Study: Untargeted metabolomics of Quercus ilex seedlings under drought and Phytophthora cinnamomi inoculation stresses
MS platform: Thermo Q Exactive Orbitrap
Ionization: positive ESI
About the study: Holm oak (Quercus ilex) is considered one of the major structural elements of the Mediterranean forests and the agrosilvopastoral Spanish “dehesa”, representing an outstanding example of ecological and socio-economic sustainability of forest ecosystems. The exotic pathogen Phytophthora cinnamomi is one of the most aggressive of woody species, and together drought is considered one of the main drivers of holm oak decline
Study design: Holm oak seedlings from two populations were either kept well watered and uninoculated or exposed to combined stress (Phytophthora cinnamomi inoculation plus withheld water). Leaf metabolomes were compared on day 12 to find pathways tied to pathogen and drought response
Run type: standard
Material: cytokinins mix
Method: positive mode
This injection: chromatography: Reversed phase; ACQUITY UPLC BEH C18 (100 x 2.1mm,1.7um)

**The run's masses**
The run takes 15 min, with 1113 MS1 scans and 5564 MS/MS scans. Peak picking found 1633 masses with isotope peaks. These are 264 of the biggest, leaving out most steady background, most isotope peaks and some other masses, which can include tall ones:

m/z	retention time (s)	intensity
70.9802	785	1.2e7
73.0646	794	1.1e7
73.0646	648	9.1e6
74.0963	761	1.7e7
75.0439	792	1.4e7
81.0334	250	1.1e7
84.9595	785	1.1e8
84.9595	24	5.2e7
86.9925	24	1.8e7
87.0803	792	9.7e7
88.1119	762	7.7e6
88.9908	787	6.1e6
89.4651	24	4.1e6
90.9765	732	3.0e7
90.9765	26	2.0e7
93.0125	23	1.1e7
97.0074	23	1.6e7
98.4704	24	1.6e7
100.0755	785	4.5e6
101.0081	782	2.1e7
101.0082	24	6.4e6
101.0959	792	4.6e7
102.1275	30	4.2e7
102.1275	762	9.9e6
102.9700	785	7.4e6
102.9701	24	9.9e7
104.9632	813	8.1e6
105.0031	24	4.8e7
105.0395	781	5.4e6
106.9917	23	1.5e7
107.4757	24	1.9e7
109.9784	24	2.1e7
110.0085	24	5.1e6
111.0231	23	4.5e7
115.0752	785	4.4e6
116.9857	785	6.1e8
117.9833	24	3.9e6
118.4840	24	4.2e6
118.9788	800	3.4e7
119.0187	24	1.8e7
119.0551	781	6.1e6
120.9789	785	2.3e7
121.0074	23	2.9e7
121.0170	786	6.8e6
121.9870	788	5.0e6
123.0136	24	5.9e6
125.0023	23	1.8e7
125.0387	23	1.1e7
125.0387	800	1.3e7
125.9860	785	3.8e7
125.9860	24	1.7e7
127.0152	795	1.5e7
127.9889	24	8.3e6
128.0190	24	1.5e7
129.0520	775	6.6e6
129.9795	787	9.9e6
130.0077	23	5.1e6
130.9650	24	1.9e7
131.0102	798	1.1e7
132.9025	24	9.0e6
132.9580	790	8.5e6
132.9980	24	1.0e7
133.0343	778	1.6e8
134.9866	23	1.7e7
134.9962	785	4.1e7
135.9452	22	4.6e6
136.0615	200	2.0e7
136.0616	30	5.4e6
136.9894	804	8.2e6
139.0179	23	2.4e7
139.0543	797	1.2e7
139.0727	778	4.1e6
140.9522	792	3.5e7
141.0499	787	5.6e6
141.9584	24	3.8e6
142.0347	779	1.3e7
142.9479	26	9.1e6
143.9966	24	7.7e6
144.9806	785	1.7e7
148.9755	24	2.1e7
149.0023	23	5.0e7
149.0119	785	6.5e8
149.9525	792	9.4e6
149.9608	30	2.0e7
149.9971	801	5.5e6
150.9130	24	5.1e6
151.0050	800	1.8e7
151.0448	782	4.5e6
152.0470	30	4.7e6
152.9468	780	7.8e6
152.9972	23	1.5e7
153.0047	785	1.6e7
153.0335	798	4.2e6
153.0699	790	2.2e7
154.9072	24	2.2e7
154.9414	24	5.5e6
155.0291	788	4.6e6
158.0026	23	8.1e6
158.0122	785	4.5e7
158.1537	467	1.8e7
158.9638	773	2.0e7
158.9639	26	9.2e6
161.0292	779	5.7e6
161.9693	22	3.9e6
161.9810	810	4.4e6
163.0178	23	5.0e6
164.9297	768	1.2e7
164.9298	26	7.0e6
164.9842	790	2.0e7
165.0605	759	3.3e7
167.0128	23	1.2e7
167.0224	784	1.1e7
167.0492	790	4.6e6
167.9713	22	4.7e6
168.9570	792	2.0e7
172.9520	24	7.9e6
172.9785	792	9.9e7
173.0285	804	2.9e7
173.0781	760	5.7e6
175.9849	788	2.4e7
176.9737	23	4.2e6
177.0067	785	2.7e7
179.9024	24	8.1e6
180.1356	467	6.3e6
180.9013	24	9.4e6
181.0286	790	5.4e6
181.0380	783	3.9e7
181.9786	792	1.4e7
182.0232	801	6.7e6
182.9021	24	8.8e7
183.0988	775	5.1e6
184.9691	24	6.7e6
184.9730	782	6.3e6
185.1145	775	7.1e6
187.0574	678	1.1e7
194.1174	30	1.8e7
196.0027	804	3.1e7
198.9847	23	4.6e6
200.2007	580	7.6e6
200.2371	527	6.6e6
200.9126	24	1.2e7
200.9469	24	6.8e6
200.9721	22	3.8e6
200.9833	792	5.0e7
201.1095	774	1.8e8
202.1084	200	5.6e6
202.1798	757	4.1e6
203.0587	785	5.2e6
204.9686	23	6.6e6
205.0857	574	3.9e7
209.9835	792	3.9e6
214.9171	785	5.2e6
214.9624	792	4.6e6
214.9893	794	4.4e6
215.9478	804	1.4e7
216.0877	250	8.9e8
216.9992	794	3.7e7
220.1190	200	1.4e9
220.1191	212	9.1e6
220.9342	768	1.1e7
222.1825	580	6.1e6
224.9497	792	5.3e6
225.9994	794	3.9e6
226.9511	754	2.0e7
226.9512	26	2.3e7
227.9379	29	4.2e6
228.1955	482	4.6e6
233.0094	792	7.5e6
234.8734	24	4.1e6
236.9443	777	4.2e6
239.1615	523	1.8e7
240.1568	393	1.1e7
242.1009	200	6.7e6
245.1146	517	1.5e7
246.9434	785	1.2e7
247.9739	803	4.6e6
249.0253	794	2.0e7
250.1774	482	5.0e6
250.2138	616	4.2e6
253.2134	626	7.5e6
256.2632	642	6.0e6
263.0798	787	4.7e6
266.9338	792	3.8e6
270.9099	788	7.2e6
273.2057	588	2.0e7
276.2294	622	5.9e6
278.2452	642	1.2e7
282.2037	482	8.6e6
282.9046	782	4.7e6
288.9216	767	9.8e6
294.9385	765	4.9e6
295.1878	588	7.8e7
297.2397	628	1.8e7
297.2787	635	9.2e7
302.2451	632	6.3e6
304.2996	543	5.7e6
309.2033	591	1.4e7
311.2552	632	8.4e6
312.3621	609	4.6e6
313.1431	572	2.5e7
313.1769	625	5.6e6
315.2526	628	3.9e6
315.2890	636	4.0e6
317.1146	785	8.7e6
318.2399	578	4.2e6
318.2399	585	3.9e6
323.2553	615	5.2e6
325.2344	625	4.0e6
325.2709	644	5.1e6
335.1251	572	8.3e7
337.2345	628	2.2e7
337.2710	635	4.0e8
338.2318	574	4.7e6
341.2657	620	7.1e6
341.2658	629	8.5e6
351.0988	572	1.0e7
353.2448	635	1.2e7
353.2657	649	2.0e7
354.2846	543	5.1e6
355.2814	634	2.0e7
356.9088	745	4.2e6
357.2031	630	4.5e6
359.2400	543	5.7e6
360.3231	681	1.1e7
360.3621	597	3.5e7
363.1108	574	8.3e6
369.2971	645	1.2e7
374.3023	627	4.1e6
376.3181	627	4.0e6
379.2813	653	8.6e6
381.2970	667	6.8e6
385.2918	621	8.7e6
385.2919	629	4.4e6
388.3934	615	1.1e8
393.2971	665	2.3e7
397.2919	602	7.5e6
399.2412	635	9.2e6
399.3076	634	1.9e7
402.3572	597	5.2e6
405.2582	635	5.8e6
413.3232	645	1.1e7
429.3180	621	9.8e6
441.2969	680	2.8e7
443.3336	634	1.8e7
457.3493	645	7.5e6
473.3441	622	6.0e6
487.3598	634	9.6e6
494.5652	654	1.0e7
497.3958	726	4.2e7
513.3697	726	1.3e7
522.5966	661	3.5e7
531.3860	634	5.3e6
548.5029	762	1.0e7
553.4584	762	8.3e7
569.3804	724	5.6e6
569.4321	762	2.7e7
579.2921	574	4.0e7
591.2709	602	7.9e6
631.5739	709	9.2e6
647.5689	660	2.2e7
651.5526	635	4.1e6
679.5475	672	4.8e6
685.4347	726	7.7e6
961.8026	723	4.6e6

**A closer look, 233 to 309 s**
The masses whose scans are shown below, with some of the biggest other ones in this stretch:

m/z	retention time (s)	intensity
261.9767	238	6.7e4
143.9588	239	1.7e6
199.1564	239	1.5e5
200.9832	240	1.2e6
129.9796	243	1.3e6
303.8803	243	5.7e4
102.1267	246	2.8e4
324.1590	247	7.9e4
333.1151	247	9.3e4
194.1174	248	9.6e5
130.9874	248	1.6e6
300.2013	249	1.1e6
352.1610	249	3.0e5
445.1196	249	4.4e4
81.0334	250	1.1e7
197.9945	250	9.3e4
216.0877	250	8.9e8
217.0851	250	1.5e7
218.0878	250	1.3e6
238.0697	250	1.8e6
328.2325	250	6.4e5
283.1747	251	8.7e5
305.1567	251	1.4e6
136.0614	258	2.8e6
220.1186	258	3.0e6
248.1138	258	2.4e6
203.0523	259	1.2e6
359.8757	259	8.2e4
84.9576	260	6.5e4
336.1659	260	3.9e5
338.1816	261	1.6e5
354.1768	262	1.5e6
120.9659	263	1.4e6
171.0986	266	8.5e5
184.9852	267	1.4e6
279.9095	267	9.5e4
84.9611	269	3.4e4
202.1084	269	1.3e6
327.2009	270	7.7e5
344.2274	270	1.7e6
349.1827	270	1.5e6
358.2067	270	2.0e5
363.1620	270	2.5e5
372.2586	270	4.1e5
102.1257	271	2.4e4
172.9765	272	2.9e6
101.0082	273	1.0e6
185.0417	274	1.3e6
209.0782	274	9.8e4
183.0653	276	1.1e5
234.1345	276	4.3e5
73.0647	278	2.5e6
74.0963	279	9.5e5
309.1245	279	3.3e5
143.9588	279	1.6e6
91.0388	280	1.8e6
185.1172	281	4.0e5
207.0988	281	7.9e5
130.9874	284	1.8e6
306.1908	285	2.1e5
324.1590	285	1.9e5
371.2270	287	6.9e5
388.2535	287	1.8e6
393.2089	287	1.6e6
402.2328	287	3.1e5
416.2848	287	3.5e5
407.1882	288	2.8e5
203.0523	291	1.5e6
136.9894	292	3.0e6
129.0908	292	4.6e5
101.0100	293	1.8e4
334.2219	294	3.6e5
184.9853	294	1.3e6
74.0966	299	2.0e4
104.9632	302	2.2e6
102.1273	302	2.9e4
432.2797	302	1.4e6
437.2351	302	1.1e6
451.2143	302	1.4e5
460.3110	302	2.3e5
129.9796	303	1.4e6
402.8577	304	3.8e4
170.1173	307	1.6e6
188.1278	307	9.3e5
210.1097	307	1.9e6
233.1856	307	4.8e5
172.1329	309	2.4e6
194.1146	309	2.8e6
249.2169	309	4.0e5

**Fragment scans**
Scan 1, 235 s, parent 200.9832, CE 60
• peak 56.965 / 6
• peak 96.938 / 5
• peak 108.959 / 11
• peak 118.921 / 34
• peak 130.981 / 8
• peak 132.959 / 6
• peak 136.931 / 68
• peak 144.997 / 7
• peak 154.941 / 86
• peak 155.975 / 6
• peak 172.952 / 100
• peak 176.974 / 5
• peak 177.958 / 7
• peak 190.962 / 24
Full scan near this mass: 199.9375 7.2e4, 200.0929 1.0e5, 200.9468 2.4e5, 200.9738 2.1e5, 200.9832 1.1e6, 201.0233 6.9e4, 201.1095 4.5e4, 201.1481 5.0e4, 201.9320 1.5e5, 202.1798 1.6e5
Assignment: Reads as inorganic or metal-containing ion.

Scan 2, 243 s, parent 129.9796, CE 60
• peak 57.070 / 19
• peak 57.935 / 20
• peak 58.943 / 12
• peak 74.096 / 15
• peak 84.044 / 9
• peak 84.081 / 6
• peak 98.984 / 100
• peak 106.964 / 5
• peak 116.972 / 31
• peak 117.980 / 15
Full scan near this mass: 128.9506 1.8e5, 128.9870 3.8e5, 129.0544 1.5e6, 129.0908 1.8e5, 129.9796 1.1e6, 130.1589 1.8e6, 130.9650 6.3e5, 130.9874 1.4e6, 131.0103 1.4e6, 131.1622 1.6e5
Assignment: Reads as inorganic or metal-containing ion. The spectrum may be mixed.

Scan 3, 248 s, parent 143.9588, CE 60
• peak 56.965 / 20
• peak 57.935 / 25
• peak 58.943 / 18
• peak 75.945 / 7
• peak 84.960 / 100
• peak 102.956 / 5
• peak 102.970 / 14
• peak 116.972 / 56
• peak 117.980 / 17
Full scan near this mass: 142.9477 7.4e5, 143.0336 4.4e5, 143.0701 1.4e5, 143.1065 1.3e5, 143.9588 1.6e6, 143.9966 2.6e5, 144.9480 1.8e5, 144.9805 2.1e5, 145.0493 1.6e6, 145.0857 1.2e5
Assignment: Reads as inorganic or metal-containing ion.

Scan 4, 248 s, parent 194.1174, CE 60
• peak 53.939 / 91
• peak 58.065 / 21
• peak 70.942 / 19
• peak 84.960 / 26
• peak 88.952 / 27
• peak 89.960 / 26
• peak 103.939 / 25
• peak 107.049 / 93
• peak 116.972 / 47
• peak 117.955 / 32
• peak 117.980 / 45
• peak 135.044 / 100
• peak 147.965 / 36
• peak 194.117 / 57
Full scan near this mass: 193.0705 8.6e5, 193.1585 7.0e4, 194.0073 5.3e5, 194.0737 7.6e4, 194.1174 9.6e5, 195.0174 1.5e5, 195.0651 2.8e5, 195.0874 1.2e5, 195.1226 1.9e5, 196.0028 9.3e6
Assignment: Composition C11H16NO2+; not identified further. Some main peaks are unassigned, so the spectrum may be mixed.

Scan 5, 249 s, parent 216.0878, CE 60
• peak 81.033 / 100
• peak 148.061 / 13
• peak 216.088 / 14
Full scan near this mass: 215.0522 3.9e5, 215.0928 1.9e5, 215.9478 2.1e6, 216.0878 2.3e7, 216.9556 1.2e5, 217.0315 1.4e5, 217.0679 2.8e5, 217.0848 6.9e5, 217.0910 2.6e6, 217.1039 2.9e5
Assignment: Likely kinetin, c1coc(CNc2[nH]cnc3ncnc2-3)c1 (C10H9N5O, [M+H]+).
Annotated peaks:
  m/z 81.033 C5H5O+ (piece *Cc1ccco1)
  m/z 148.061 C6H6N5+ (piece *CNc1[nH]cnc2ncnc1-2)
  m/z 216.088 precursor
Structure candidates for C10H9N5O [M+H]+, most likely first:
  kinetin, c1coc(CNc2[nH]cnc3ncnc2-3)c1: 73%
  N-(furan-2-ylmethyl)-1H-pyrazolo[5,4-d]pyrimidin-4-amine, c1coc(CN=c2ncnc3[nH][nH]cc2-3)c1: 6%
  something else: 21%

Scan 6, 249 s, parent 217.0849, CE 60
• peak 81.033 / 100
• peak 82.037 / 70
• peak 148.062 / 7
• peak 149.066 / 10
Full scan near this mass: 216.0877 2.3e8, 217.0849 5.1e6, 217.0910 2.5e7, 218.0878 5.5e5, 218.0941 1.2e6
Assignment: Formula: undetermined. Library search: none. The spectrum may be mixed.

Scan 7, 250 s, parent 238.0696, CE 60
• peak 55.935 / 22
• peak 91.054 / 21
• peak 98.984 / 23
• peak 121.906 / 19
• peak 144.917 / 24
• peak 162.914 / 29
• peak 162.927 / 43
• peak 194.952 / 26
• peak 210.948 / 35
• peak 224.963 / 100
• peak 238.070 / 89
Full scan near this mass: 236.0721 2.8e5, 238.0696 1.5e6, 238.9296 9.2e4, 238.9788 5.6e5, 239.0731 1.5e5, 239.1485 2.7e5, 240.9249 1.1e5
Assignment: Elutes with scan 5, and the two masses fit one molecule, C10H9N5O, as [M+H]+ there and [M+Na]+ here. That would make the ion C10H9N5NaO+.

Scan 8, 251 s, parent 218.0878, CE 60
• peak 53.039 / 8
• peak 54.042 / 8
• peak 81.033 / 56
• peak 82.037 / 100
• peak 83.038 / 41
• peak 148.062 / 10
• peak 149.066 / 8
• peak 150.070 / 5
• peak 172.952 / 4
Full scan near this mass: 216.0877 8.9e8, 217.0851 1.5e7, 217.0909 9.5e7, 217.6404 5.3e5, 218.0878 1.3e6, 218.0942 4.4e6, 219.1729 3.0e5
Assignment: Formula: undetermined. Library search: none. The spectrum may be mixed.

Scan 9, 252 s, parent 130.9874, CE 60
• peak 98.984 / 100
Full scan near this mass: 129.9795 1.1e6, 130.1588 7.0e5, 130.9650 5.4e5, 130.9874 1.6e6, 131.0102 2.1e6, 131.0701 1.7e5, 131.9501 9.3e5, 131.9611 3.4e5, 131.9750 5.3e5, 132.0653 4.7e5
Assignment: Reads as inorganic or metal-containing ion. The spectrum may be mixed.

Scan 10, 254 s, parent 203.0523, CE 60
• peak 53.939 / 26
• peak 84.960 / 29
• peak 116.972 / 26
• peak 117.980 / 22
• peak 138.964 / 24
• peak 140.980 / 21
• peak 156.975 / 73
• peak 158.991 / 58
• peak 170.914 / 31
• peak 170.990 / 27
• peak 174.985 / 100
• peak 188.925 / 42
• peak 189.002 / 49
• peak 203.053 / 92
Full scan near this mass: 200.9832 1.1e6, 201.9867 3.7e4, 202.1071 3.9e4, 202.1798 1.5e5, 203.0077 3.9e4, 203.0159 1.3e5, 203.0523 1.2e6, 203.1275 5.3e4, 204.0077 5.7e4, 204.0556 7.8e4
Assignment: Ion formula probably C6H12NaO6+. This spectrum alone may not be enough to confirm it. Some main peaks are unassigned, so the spectrum may be mixed.

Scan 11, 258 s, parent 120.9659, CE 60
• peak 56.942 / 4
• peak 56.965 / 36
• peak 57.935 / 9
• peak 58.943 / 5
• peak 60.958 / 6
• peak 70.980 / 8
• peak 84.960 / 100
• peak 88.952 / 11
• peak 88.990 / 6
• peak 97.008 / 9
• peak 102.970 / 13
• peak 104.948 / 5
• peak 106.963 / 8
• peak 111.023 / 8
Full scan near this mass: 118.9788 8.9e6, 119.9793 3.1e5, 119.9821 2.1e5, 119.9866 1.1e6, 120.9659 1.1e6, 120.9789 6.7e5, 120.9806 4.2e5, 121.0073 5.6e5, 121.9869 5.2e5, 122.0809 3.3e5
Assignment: Reads as inorganic or metal-containing ion. The spectrum may be mixed.

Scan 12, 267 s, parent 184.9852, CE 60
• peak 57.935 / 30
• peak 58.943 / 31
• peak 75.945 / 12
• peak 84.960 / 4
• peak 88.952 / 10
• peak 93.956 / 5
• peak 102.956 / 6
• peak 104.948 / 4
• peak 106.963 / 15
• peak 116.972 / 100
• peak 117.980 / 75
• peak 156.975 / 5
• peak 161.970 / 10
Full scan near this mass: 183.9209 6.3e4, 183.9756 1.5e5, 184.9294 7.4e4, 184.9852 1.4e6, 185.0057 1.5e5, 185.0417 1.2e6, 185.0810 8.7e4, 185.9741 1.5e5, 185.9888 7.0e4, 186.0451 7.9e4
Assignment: Reads as inorganic or metal-containing ion. The spectrum may be mixed.

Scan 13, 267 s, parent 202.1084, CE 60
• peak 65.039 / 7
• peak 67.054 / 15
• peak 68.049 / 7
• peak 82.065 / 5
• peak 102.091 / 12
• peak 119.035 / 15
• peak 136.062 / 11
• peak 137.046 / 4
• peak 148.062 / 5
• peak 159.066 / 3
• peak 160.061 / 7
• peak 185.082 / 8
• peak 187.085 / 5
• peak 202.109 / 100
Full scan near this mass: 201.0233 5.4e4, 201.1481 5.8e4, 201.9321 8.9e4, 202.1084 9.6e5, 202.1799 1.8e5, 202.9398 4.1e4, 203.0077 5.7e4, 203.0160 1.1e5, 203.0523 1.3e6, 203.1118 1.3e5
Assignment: [M+H-H2O]+ of C10H13N5O; a weak lead is Zeatin, CC(=CCNc1nc[nH]c2ncnc1-2)CO or something close to it. Likely class: Imidazopyrimidines.
Annotated peaks:
  m/z 65.039 C5H5+
  m/z 67.054 C5H7+
  m/z 68.049 C4H6N+
  m/z 82.065 C5H8N+
  m/z 119.035 C5H3N4+ (loss of C5H9N)
  m/z 136.062 C5H6N5+ (loss of C5H6)
  m/z 148.062 C6H6N5+ (loss of C4H6)
  m/z 159.066 C8H7N4+ (loss of C2H5N)
  m/z 160.061 C7H6N5+ (loss of C3H6)
  m/z 185.082 C10H9N4+ (loss of NH3)
  m/z 187.085 C9H9N5+•
  m/z 202.109 precursor
Structure candidates for C10H13N5O [M+H-H2O]+, most likely first:
  Zeatin, CC(=CCNc1nc[nH]c2ncnc1-2)CO: 38%
  1-cyclopropyl-2-(7H-purin-6-ylamino)ethanol, OC(CNc1ncnc2nc[nH]c12)C1CC1: 11%
  3-methyl-1-(7H-purin-6-yl)pyrrolidin-3-ol, CC1(O)CCN(c2ncnc3nc[nH]c23)C1: 8%
  C=C(C)C(O)CNc1ncnc2nc[nH]c12 (in silico): 6%
  something else: 37%

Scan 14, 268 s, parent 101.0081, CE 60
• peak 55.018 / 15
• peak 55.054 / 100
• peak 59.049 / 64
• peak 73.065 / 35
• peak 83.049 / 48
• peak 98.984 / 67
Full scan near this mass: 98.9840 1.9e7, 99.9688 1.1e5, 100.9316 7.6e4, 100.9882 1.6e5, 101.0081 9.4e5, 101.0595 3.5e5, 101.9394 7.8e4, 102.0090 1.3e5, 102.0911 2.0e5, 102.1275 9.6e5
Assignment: Formula: undetermined. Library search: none.

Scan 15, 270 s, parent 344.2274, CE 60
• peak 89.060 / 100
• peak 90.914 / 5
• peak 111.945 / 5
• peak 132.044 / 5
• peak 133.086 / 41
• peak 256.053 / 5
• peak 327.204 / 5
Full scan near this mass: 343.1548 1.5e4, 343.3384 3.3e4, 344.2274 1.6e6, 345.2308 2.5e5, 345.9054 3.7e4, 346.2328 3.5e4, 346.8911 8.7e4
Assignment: heptaethylene glycol, OCCOCCOCCOCCOCCOCCOCCO; C14H30O8, [M+NH4]+. No standard was run.
Annotated peaks:
  m/z 89.060 C4H9O2+ (piece *CCOCCO)
  m/z 133.086 C6H13O3+ (piece *CCOCCOCCO)
Structure candidates for C14H30O8 [M+NH4]+, most likely first:
  heptaethylene glycol, OCCOCCOCCOCCOCCOCCOCCO: 92%
  something else: 8%

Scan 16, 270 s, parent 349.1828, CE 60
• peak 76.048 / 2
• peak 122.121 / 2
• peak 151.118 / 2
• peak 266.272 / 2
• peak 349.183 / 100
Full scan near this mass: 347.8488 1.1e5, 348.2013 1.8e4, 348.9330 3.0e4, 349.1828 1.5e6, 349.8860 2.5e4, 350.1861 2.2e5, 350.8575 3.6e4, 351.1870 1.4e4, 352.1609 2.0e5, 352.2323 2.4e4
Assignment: Elutes with scan 15, and the two masses fit one molecule, C14H30O8, as [M+NH4]+ there and [M+Na]+ here. So this ion is probably C14H30NaO8+.

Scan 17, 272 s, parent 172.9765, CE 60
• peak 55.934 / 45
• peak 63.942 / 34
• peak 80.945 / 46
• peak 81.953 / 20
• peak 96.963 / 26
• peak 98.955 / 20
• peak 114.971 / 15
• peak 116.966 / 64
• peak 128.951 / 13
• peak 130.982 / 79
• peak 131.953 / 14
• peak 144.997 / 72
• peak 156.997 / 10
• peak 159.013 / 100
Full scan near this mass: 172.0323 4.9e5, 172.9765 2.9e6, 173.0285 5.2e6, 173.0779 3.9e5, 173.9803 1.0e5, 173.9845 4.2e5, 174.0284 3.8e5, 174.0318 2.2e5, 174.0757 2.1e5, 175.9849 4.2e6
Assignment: Reads as inorganic or metal-containing ion. The spectrum may be mixed.

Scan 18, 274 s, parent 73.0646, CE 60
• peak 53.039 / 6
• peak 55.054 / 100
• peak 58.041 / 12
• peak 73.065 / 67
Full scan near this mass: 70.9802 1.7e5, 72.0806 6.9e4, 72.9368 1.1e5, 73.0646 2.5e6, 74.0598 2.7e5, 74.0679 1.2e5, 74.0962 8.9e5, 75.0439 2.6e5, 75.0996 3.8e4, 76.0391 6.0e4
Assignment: Ion C4H9O+, likely [M+H]+ of C4H8O; structure open.
Annotated peaks:
  m/z 55.054 C4H7+ (loss of H2O)
  m/z 73.065 precursor
Structure candidates for C4H8O [M+H]+, most likely first:
  Butanone, CCC(C)=O: 30%
  2-methylpropanal, CC(C)C=O: 11%
  something else: 59%

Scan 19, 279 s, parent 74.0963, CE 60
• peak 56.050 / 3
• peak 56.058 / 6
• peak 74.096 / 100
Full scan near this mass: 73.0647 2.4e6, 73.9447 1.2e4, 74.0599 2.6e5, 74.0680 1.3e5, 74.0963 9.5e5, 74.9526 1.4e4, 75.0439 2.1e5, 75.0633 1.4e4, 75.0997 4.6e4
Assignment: Composition C4H12N+; not identified further. This scan alone may not settle the call.

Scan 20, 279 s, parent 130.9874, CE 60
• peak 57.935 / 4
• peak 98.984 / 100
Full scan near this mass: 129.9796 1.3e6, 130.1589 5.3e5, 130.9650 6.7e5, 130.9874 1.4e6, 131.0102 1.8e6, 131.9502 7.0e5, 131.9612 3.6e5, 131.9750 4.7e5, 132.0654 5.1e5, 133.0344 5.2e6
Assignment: Reads as inorganic or metal-containing ion. The spectrum may be mixed.

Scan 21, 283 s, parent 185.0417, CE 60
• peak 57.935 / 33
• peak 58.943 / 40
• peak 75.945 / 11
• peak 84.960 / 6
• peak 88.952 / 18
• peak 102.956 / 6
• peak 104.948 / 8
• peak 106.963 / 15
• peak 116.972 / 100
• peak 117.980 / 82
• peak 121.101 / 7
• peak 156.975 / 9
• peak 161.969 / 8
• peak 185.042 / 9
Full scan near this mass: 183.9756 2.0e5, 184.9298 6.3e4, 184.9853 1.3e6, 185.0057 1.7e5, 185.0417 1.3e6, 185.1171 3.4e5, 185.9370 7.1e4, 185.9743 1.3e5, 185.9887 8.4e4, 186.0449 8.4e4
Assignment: Ion formula probably C6H10NaO5+. This spectrum alone may not be enough to confirm it. Some main peaks are unassigned, so the spectrum may be mixed. The spectrum may be mixed.

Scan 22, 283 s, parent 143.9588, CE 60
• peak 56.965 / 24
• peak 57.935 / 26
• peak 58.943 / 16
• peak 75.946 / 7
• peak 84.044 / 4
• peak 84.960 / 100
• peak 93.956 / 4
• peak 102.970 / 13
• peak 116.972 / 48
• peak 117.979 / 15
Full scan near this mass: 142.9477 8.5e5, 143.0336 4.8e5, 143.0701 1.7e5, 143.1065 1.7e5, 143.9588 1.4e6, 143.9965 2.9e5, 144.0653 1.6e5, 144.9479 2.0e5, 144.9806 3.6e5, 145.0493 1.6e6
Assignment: Reads as inorganic or metal-containing ion.

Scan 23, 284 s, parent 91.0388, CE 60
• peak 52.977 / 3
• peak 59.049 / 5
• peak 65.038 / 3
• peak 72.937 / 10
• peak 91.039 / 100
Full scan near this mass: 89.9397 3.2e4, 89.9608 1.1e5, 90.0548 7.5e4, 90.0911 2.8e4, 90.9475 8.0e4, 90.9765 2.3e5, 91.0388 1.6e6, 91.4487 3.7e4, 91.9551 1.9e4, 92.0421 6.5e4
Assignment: Ion C3H7O3+, likely [M+H]+ of C3H6O3; structure open.

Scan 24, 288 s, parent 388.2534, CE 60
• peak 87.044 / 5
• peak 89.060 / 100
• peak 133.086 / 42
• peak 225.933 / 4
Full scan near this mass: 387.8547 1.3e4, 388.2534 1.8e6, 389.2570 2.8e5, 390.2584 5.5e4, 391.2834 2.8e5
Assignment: Octaethylene glycol, OCCOCCOCCOCCOCCOCCOCCOCCO; C16H34O9, [M+NH4]+. No standard was run.
Annotated peaks:
  m/z 87.044 C4H7O2+
  m/z 89.060 C4H9O2+ (piece *CCOCCO)
  m/z 133.086 C6H13O3+ (piece *CCOCCOCCO)
Structure candidates for C16H34O9 [M+NH4]+, most likely first:
  Octaethylene glycol, OCCOCCOCCOCCOCCOCCOCCOCCO: 91%
  something else: 9%

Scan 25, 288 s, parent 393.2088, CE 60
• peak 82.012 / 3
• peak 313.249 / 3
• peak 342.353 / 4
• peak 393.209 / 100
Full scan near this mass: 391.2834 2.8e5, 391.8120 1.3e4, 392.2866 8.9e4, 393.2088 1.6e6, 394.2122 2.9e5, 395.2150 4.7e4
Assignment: Elutes with scan 24, and the two masses fit one molecule, C16H34O9, as [M+NH4]+ there and [M+Na]+ here. So this ion is probably C16H34NaO9+.

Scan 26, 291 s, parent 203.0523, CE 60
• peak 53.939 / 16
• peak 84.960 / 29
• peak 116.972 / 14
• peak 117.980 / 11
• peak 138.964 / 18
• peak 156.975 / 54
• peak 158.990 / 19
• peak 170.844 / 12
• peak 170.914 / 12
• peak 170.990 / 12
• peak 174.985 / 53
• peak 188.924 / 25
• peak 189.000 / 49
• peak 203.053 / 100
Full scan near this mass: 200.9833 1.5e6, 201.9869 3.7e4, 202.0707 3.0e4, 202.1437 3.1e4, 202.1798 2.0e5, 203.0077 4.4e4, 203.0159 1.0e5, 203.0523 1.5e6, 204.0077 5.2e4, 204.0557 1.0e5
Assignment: Ion formula probably C6H12NaO6+. This spectrum alone may not be enough to confirm it. Some main peaks are unassigned, so the spectrum may be mixed.

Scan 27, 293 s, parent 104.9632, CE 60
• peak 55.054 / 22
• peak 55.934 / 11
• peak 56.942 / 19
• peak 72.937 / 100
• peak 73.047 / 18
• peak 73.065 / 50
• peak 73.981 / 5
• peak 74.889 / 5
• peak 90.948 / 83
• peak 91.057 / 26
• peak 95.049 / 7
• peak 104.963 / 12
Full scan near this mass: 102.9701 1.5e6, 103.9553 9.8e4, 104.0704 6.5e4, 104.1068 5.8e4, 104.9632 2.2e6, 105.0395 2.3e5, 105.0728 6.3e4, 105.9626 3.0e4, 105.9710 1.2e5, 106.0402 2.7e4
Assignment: Reads as iron adduct ion (FeCH5O2+).

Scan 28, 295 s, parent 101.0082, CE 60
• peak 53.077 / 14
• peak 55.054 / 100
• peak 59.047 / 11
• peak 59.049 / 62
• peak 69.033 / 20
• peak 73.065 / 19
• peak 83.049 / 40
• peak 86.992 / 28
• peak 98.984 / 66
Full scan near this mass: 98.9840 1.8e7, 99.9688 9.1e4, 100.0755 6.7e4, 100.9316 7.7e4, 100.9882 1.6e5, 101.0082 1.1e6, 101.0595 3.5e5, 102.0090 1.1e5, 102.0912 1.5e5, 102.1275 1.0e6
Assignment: Formula: undetermined. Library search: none.

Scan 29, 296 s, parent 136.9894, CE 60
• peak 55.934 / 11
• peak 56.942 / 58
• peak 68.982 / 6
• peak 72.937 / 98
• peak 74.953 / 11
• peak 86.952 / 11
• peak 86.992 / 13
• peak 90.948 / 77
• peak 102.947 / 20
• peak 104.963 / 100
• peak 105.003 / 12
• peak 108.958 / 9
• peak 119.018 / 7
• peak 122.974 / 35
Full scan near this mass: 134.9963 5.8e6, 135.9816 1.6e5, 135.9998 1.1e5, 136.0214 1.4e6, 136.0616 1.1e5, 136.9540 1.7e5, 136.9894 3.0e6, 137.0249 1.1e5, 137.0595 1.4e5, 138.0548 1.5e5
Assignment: Reads as iron adduct ion (FeC2H9O3+).

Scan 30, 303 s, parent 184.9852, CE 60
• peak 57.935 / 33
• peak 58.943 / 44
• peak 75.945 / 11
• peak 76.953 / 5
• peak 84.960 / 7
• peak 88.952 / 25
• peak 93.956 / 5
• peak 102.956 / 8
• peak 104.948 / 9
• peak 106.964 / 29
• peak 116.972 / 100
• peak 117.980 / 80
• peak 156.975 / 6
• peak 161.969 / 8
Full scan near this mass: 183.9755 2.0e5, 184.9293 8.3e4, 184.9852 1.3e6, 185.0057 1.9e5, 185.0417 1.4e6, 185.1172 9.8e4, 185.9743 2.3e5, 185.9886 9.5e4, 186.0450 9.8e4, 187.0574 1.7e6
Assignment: Reads as inorganic or metal-containing ion. The spectrum may be mixed.

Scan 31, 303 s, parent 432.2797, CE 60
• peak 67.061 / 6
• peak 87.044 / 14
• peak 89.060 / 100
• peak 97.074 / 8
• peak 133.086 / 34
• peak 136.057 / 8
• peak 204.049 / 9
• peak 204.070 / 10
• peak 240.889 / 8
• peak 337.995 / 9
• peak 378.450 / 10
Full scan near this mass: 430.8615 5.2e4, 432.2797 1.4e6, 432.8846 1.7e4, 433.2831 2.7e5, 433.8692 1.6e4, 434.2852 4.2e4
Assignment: Likely Nonaethylene glycol, OCCOCCOCCOCCOCCOCCOCCOCCOCCO (C18H38O10, [M+NH4]+).
Annotated peaks:
  m/z 87.044 C4H7O2+
  m/z 89.060 C4H9O2+ (piece *CCOCCO)
  m/z 133.086 C6H13O3+ (piece *CCOCCOCCO)
  m/z 204.049 C7H10NO6+
Structure candidates for C18H38O10 [M+NH4]+, most likely first:
  Nonaethylene glycol, OCCOCCOCCOCCOCCOCCOCCOCCOCCO: 74%
  something else: 26%

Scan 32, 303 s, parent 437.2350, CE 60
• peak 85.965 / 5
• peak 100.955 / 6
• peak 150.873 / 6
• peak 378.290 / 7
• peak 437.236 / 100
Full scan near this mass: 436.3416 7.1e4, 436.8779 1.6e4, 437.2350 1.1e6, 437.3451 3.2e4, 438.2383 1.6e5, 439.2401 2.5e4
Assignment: Appears at about the same time as scan 31, and the two masses fit one molecule, C18H38O10, as [M+NH4]+ there and [M+Na]+ here. The ion is then C18H38NaO10+.

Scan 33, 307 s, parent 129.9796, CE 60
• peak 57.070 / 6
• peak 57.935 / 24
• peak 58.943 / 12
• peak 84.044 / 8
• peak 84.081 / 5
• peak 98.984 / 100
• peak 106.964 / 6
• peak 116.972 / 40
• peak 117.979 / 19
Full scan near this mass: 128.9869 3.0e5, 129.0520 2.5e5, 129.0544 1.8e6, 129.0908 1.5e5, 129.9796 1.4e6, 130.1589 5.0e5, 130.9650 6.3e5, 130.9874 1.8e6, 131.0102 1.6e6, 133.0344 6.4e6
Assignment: Reads as inorganic or metal-containing ion.

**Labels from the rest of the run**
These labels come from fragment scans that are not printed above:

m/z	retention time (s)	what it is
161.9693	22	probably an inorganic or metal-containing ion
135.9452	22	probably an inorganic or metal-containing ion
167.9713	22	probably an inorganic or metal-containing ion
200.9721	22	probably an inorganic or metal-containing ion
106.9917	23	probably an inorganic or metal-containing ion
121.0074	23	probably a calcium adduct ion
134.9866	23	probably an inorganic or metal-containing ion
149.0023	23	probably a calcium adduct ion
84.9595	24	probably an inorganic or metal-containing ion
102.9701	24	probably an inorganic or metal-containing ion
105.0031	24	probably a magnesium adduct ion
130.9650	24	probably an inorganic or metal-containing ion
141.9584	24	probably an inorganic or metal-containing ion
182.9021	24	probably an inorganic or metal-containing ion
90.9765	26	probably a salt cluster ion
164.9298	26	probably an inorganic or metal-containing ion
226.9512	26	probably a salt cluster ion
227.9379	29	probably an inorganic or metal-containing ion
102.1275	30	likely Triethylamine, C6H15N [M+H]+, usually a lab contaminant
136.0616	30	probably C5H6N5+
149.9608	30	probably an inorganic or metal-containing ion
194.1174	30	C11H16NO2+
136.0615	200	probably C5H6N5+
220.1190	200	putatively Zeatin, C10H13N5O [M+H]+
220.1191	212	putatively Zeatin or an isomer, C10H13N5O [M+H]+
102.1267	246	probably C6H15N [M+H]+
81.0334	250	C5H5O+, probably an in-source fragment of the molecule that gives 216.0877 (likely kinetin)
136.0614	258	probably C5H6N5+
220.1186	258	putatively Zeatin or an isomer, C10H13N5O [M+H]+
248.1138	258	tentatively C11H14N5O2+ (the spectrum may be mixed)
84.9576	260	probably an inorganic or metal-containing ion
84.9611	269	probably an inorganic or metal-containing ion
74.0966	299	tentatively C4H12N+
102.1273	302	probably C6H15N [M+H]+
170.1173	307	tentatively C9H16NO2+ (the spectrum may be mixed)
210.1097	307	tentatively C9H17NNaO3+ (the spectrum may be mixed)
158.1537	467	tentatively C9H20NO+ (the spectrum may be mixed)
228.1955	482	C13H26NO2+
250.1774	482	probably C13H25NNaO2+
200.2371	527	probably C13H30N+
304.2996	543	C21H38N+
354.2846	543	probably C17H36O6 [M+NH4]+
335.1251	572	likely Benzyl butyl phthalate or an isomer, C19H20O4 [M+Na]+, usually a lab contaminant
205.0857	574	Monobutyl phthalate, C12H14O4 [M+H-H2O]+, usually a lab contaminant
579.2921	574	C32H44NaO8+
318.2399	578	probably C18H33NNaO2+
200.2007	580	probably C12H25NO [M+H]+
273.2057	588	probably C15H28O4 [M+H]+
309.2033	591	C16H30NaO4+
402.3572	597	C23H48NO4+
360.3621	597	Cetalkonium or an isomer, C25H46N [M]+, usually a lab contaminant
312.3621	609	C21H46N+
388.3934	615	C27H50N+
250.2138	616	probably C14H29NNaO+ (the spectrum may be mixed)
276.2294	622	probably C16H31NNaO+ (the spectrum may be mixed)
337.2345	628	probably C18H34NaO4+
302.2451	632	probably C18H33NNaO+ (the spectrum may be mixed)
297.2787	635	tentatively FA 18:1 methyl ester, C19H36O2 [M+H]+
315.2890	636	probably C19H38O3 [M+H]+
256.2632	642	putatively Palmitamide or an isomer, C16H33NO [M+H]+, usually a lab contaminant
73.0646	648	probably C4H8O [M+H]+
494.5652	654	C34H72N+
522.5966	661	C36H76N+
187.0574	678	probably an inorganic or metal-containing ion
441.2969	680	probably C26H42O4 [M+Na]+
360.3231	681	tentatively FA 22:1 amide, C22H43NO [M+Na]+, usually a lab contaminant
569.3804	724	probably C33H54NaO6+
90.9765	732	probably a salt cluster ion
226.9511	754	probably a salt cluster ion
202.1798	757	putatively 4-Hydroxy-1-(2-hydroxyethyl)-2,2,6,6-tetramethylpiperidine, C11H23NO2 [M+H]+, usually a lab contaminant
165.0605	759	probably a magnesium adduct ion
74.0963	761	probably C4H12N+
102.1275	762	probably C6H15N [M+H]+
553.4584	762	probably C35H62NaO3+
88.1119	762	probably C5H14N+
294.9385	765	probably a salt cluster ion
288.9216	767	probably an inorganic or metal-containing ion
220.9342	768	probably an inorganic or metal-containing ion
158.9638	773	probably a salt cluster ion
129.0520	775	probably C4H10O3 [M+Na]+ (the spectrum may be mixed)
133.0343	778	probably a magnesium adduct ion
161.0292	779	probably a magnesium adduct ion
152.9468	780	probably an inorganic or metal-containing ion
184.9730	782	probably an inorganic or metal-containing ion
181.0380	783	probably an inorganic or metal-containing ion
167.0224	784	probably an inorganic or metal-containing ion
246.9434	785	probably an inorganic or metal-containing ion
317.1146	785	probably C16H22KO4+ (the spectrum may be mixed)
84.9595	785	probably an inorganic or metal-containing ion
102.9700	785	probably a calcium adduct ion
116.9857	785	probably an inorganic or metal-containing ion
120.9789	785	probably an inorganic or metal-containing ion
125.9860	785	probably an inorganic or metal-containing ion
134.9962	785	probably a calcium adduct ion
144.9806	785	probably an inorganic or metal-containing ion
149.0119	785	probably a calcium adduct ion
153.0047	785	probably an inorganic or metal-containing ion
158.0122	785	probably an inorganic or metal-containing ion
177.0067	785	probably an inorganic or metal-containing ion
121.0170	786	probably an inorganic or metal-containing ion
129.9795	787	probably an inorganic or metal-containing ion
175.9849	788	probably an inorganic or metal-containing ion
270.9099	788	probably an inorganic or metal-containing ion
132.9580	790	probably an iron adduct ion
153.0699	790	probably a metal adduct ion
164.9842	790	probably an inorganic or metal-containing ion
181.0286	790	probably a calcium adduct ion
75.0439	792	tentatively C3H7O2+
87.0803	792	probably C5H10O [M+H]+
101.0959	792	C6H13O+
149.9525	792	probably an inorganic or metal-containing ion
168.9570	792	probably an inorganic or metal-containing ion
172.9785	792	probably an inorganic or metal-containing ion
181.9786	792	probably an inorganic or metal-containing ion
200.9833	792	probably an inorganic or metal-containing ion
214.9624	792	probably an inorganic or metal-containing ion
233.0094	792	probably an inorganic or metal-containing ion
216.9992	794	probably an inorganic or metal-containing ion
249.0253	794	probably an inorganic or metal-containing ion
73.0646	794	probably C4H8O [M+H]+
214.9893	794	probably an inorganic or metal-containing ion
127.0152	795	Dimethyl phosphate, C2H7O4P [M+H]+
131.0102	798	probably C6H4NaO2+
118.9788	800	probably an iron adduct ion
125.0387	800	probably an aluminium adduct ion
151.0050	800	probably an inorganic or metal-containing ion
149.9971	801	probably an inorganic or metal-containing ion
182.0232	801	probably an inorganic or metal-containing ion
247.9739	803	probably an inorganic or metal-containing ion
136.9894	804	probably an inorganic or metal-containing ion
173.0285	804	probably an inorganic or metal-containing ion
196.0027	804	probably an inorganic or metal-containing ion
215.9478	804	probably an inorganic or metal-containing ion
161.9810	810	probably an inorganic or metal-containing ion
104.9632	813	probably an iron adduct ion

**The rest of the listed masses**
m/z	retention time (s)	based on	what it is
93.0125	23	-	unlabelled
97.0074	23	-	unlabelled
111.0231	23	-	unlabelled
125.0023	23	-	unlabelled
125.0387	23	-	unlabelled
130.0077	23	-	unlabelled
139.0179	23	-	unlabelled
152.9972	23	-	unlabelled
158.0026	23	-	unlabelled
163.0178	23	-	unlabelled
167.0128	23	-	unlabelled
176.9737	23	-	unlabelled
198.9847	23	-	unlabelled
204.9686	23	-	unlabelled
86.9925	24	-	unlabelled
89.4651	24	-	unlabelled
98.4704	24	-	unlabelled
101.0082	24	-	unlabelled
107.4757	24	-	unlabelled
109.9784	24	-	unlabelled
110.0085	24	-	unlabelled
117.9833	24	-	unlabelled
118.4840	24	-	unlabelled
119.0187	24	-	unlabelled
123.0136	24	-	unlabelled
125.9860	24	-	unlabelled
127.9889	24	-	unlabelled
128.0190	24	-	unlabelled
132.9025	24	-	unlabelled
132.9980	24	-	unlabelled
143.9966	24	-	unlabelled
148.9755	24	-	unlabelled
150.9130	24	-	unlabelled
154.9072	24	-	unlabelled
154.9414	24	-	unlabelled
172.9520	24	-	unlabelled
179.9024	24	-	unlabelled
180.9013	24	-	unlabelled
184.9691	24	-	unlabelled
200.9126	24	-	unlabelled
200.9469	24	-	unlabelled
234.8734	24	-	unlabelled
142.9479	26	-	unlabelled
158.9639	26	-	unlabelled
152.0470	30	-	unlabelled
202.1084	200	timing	probably [M+H-H2O]+ of the molecule that gives 220.1190 (putatively Zeatin)
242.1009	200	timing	probably [M+Na]+ of the molecule that gives 220.1190 (putatively Zeatin)
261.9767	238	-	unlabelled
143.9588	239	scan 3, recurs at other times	probably an inorganic or metal-containing ion (perhaps background, or a peak's tail)
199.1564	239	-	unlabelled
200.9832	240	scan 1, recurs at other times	probably an inorganic or metal-containing ion (perhaps background, or a peak's tail)
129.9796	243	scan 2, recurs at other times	probably an inorganic or metal-containing ion (perhaps background, or a peak's tail)
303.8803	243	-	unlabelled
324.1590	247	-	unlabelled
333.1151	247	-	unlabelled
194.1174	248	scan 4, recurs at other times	probably C11H16NO2+ (the spectrum may be mixed) (perhaps background, or a peak's tail)
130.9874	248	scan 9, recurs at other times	probably an inorganic or metal-containing ion (perhaps background, or a peak's tail)
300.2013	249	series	probably a PEG-type polymer or detergent, one of a series 44.026 Da apart in neutral mass
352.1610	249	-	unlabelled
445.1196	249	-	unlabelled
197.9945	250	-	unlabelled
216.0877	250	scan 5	likely kinetin, C10H9N5O [M+H]+
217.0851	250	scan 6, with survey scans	probably an isotope peak of 216.0877
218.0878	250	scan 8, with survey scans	probably an isotope peak of 216.0877
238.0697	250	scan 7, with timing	probably [M+Na]+ of the molecule that gives 216.0877 (likely kinetin)
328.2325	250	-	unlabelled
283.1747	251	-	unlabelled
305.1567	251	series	probably a PEG-type polymer or detergent, one of a series 44.026 Da apart in neutral mass
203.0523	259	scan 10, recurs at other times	tentatively C6H12NaO6+ (the spectrum may be mixed) (perhaps background, or a peak's tail)
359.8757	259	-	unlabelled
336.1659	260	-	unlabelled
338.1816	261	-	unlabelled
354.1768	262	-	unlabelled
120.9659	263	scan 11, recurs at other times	probably an inorganic or metal-containing ion (perhaps background, or a peak's tail)
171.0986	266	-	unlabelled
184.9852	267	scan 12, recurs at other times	probably an inorganic or metal-containing ion (perhaps background, or a peak's tail)
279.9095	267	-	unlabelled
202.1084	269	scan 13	tentatively Zeatin or an isomer, C10H13N5O [M+H-H2O]+
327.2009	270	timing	probably [M+H]+ of the molecule that gives 344.2274 (heptaethylene glycol), usually a lab contaminant
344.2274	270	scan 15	heptaethylene glycol, C14H30O8 [M+NH4]+, usually a lab contaminant
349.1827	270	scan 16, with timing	probably [M+Na]+ of the molecule that gives 344.2274 (heptaethylene glycol), usually a lab contaminant
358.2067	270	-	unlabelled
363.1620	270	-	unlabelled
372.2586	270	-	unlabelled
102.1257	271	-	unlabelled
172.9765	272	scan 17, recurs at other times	probably an inorganic or metal-containing ion (perhaps background, or a peak's tail)
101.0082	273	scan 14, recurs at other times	unlabelled (perhaps background, or a peak's tail)
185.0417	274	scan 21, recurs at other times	tentatively C6H10NaO5+ (the spectrum may be mixed) (perhaps background, or a peak's tail)
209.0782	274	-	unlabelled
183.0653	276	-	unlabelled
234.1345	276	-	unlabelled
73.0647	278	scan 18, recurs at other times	probably C4H8O [M+H]+ (perhaps background, or a peak's tail)
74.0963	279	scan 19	probably C4H12N+
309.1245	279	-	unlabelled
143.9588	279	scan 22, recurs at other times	probably an inorganic or metal-containing ion (perhaps background, or a peak's tail)
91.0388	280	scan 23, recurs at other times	probably C3H6O3 [M+H]+ (perhaps background, or a peak's tail)
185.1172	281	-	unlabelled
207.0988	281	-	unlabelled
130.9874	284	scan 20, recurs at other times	probably an inorganic or metal-containing ion (perhaps background, or a peak's tail)
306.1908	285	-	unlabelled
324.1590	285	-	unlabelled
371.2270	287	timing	probably [M+H]+ of the molecule that gives 388.2535 (Octaethylene glycol), usually a lab contaminant
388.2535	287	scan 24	Octaethylene glycol, C16H34O9 [M+NH4]+, usually a lab contaminant
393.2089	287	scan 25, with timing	probably [M+Na]+ of the molecule that gives 388.2535 (Octaethylene glycol), usually a lab contaminant
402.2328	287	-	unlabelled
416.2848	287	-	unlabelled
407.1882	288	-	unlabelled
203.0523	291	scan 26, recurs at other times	tentatively C6H12NaO6+ (the spectrum may be mixed) (perhaps background, or a peak's tail)
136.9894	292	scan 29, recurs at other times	probably an iron adduct ion (perhaps background, or a peak's tail)
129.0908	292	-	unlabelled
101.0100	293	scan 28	unlabelled
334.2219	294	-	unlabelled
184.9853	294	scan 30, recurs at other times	probably an inorganic or metal-containing ion (perhaps background, or a peak's tail)
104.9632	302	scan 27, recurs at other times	probably an iron adduct ion (perhaps background, or a peak's tail)
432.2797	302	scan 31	likely Nonaethylene glycol, C18H38O10 [M+NH4]+, usually a lab contaminant
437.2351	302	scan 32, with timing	probably [M+Na]+ of the molecule that gives 432.2797 (likely Nonaethylene glycol), usually a lab contaminant
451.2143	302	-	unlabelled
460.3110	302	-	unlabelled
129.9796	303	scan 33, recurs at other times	probably an inorganic or metal-containing ion (perhaps background, or a peak's tail)
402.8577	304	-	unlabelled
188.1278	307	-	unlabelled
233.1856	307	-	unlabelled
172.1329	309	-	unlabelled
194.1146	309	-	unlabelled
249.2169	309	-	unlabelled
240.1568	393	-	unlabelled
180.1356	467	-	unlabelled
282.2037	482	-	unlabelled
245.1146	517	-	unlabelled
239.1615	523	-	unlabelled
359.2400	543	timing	probably [M+Na]+ of the molecule that gives 354.2846 (C17H36O6)
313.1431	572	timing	probably [M+H]+ of the molecule that gives 335.1251 (likely Benzyl butyl phthalate or an isomer), usually a lab contaminant
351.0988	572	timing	probably [M+K]+ of the molecule that gives 335.1251 (likely Benzyl butyl phthalate or an isomer), usually a lab contaminant
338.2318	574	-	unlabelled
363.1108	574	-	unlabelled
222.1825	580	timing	probably [M+Na]+ of the molecule that gives 200.2007 (C12H25NO)
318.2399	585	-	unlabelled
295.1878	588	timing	probably [M+Na]+ of the molecule that gives 273.2057 (C15H28O4)
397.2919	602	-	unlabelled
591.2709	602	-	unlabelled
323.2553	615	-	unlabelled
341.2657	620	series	probably a PEG-type polymer or detergent, one of a series 44.026 Da apart in neutral mass
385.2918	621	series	probably a PEG-type polymer or detergent, one of a series 44.026 Da apart in neutral mass
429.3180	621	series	probably a PEG-type polymer or detergent, one of a series 44.026 Da apart in neutral mass
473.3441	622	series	probably a PEG-type polymer or detergent, one of a series 44.026 Da apart in neutral mass
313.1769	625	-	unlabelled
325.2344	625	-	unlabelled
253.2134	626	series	probably a PEG-type polymer or detergent, one of a series 44.026 Da apart in neutral mass
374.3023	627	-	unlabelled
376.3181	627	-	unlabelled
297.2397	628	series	probably a PEG-type polymer or detergent, one of a series 44.026 Da apart in neutral mass
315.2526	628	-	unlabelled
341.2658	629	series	probably a PEG-type polymer or detergent, one of a series 44.026 Da apart in neutral mass
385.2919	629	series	probably a PEG-type polymer or detergent, one of a series 44.026 Da apart in neutral mass
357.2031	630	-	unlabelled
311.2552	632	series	probably a PEG-type polymer or detergent, one of a series 44.026 Da apart in neutral mass
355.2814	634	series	probably a PEG-type polymer or detergent, one of a series 44.026 Da apart in neutral mass
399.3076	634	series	probably a PEG-type polymer or detergent, one of a series 44.026 Da apart in neutral mass
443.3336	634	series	probably a PEG-type polymer or detergent, one of a series 44.026 Da apart in neutral mass
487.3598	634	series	probably a PEG-type polymer or detergent, one of a series 44.026 Da apart in neutral mass
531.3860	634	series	probably a PEG-type polymer or detergent, one of a series 44.026 Da apart in neutral mass
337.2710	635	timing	probably [M+Na]+ of the molecule that gives 315.2890 (C19H38O3)
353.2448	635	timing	probably [M+K]+ of the molecule that gives 315.2890 (C19H38O3)
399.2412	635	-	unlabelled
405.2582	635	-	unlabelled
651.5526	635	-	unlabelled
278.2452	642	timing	probably [M+Na]+ of the molecule that gives 256.2632 (putatively Palmitamide or an isomer), usually a lab contaminant
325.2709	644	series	probably a PEG-type polymer or detergent, one of a series 44.026 Da apart in neutral mass
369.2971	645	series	probably a PEG-type polymer or detergent, one of a series 44.026 Da apart in neutral mass
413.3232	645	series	probably a PEG-type polymer or detergent, one of a series 44.026 Da apart in neutral mass
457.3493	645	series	probably a PEG-type polymer or detergent, one of a series 44.026 Da apart in neutral mass
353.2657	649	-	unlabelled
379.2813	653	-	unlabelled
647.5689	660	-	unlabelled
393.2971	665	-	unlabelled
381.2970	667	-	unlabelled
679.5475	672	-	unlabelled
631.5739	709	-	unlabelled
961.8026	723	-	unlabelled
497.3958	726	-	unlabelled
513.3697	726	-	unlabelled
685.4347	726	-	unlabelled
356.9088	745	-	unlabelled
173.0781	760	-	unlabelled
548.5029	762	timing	probably [M+NH4]+ of the molecule that gives 553.4584 (C35H62O3)
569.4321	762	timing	probably [M+K]+ of the molecule that gives 553.4584 (C35H62O3)
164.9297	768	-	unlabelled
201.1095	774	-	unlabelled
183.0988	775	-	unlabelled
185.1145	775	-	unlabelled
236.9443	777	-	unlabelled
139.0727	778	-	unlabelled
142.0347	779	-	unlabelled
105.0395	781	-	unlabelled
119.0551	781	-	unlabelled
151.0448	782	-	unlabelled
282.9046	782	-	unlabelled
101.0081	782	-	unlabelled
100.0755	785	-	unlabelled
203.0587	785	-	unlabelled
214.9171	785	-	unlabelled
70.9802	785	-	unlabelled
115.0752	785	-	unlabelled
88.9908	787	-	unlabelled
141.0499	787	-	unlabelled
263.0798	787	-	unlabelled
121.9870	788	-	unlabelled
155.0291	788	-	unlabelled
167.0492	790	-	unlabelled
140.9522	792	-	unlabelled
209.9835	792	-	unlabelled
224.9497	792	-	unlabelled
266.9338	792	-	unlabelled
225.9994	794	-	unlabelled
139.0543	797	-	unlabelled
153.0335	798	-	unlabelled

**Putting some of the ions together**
- At 200 s, 3 masses probably come from one molecule, putatively Zeatin (C10H13N5O): 220.1190 [M+H]+, 242.1009 [M+Na]+ and 202.1084 [M+H-H2O]+.
- At 250 s, 3 masses probably come from one molecule, likely kinetin (C10H9N5O): 216.0877 [M+H]+, 238.0697 [M+Na]+ and 81.0334 fragment.
- At 270 s, 3 masses probably come from one molecule, heptaethylene glycol (C14H30O8), usually a lab contaminant: 344.2274 [M+NH4]+, 327.2009 [M+H]+ and 349.1827 [M+Na]+.
- At 287 s, 3 masses probably come from one molecule, Octaethylene glycol (C16H34O9), usually a lab contaminant: 388.2535 [M+NH4]+, 371.2270 [M+H]+ and 393.2089 [M+Na]+.
- At 302 s, 2 masses probably come from one molecule, likely Nonaethylene glycol (C18H38O10), usually a lab contaminant: 432.2797 [M+NH4]+ and 437.2351 [M+Na]+.
- At 543 s, 2 masses probably come from one molecule, C17H36O6: 354.2846 [M+NH4]+ and 359.2400 [M+Na]+.
- At 572 s, 3 masses probably come from one molecule, likely Benzyl butyl phthalate or an isomer (C19H20O4), usually a lab contaminant: 335.1251 [M+Na]+, 313.1431 [M+H]+ and 351.0988 [M+K]+.
- At 580 s, 2 masses probably come from one molecule, C12H25NO: 200.2007 [M+H]+ and 222.1825 [M+Na]+.
- At 588 s, 2 masses probably come from one molecule, C15H28O4: 273.2057 [M+H]+ and 295.1878 [M+Na]+.
- At 636 s, 3 masses probably come from one molecule, C19H38O3: 315.2890 [M+H]+, 337.2710 [M+Na]+ and 353.2448 [M+K]+.
- At 642 s, 2 masses probably come from one molecule, putatively Palmitamide or an isomer (C16H33NO), usually a lab contaminant: 256.2632 [M+H]+ and 278.2452 [M+Na]+.
- At 762 s, 3 masses probably come from one molecule, C35H62O3: 553.4584 [M+Na]+, 548.5029 [M+NH4]+ and 569.4321 [M+K]+.